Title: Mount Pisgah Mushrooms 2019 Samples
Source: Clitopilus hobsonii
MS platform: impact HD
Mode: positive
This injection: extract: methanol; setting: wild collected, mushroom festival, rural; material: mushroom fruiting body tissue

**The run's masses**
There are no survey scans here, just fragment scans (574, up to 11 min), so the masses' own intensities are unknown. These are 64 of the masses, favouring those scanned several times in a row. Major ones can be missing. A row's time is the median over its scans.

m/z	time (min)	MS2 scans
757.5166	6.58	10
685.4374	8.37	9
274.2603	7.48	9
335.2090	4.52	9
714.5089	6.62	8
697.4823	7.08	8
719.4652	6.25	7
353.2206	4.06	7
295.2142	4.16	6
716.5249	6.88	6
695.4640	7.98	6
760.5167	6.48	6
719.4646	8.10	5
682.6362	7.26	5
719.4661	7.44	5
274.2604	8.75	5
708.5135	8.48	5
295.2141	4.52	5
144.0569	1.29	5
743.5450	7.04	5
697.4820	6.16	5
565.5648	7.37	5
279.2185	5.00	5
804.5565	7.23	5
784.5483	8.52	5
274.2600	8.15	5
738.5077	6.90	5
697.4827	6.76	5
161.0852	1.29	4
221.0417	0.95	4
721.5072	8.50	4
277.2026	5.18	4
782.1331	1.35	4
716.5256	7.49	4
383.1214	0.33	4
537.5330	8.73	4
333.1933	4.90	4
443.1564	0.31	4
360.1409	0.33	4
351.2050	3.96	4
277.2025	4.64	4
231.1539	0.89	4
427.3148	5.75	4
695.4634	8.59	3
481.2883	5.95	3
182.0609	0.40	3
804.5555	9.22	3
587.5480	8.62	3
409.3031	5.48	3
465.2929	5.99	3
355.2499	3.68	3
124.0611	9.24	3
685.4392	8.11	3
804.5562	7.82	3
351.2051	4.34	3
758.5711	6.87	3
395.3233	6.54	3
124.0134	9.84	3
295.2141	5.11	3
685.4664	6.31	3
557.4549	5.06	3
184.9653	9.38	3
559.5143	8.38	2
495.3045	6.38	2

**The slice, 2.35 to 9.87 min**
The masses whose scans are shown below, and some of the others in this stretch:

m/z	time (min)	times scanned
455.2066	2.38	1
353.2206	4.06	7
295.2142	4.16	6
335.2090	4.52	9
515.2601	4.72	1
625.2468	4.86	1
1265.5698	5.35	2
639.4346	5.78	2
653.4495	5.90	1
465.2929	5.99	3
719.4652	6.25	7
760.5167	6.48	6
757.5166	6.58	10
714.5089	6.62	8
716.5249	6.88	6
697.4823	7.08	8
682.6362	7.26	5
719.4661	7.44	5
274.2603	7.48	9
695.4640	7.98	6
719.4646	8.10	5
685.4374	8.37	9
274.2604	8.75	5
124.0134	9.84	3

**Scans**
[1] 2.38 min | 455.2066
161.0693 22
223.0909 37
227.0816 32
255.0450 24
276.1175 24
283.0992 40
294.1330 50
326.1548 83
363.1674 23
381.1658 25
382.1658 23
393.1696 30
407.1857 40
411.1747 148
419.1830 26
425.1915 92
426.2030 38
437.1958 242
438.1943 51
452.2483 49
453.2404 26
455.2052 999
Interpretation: Precursor loses H2O to 437.1958, 2 H2O to 419.1830. No formula scored well. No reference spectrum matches.

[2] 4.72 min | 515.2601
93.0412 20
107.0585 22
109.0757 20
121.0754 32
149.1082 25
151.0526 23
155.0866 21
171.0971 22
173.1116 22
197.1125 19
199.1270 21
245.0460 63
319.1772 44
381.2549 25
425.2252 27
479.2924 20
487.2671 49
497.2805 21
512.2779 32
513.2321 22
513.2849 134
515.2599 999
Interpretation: Small ions: 121.0754 C7H9N2+, 109.0757 C6H9N2+. No formula scored well. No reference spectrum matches.

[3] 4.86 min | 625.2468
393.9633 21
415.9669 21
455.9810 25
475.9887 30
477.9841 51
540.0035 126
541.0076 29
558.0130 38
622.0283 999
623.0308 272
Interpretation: Tentative composition C30H41O14+. Much of the strong signal is not assigned to this ion.

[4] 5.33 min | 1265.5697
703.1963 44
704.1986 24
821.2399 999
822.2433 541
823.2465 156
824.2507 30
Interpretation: Tentative composition C58H81N12O20+. Confidence 0.54.

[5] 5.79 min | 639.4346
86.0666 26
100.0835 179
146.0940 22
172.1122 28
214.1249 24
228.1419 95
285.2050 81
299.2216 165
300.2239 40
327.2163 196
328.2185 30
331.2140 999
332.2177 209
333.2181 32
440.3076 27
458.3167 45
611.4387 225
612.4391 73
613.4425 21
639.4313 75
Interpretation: Tentative composition C33H59N4O8+. Confidence 0.53.
Assigned peaks: 285.2050 C16H29O4+ | 611.4387 C32H59N4O7+ (CO lost) | 639.4313 C33H59N4O8+ precursor

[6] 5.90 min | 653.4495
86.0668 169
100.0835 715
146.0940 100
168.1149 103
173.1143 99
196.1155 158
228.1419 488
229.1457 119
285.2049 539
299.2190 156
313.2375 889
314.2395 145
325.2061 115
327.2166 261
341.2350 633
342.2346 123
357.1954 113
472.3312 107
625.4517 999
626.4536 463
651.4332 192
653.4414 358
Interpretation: Likely formula C34H60N4O8 ([M+H]+, ion C34H61N4O8+). Another ion of the same compound would help confirm this. Confidence 0.90.
Assigned peaks: 342.2346 C26H30+• | 357.1954 C24H25N2O+ | 625.4517 C33H61N4O7+ (CO lost) | 653.4414 C34H61N4O8+ precursor

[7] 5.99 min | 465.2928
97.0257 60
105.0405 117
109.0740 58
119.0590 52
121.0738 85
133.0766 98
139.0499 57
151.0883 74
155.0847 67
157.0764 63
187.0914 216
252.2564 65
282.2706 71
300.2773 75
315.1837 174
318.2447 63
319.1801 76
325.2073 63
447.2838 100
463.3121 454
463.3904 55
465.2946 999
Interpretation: Small ions: 157.0764 C10H9N2+, 155.0847 C12H11+, 139.0499 C6H7N2O2+. No formula scored well. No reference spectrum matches.

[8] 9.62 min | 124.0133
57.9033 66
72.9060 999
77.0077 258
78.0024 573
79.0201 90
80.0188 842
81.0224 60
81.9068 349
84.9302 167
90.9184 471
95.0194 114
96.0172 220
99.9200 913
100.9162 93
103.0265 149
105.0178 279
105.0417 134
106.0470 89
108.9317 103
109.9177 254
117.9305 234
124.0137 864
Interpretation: Precursor loses CO to 96.0172. No formula scored well. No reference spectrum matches.

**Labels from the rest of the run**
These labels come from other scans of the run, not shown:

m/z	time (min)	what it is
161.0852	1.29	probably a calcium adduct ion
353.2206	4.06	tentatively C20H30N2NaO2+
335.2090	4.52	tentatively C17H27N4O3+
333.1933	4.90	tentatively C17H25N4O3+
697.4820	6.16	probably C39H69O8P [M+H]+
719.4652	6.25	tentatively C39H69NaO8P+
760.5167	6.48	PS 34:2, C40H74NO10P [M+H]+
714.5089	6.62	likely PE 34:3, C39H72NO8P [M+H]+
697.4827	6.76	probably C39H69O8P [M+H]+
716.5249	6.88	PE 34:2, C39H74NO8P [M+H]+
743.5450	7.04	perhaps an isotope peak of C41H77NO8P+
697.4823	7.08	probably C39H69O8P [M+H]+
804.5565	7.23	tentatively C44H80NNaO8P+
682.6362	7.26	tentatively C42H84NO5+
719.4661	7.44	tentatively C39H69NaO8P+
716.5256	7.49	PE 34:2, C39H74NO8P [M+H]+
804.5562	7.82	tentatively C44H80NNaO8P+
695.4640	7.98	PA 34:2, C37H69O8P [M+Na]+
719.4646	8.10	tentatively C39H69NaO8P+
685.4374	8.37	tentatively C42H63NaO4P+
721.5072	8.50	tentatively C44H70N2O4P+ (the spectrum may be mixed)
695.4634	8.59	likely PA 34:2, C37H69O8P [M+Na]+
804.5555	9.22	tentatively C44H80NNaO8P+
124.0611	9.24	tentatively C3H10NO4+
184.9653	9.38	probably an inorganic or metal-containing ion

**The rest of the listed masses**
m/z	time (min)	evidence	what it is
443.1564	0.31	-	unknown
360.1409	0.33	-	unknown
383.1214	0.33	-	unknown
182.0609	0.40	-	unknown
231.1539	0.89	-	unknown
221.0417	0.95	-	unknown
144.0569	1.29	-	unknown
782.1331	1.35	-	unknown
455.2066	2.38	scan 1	unknown
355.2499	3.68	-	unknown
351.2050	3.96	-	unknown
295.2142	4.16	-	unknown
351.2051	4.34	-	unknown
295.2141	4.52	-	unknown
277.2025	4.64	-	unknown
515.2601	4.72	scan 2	unknown
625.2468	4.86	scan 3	tentatively C30H41O14+ (the spectrum may be mixed)
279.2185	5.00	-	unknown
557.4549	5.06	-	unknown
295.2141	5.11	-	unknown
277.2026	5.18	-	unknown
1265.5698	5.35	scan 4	tentatively C58H81N12O20+
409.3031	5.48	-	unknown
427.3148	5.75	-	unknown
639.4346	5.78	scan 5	tentatively C33H59N4O8+
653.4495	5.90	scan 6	probably C34H60N4O8 [M+H]+
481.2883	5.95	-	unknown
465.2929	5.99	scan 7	unknown
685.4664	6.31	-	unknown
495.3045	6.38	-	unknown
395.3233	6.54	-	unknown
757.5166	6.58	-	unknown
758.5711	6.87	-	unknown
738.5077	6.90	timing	probably [M+Na]+ of the molecule that gives 716.5249 (PE 34:2)
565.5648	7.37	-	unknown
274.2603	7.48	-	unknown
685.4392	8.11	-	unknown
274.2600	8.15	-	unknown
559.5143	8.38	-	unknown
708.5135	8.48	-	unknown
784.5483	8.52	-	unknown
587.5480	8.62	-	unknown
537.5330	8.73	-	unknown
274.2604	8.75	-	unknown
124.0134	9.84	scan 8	unknown

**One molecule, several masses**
- At 6.88 min, 2 masses probably come from one molecule, PE 34:2 (C39H74NO8P): 716.5249 [M+H]+ and 738.5077 [M+Na]+.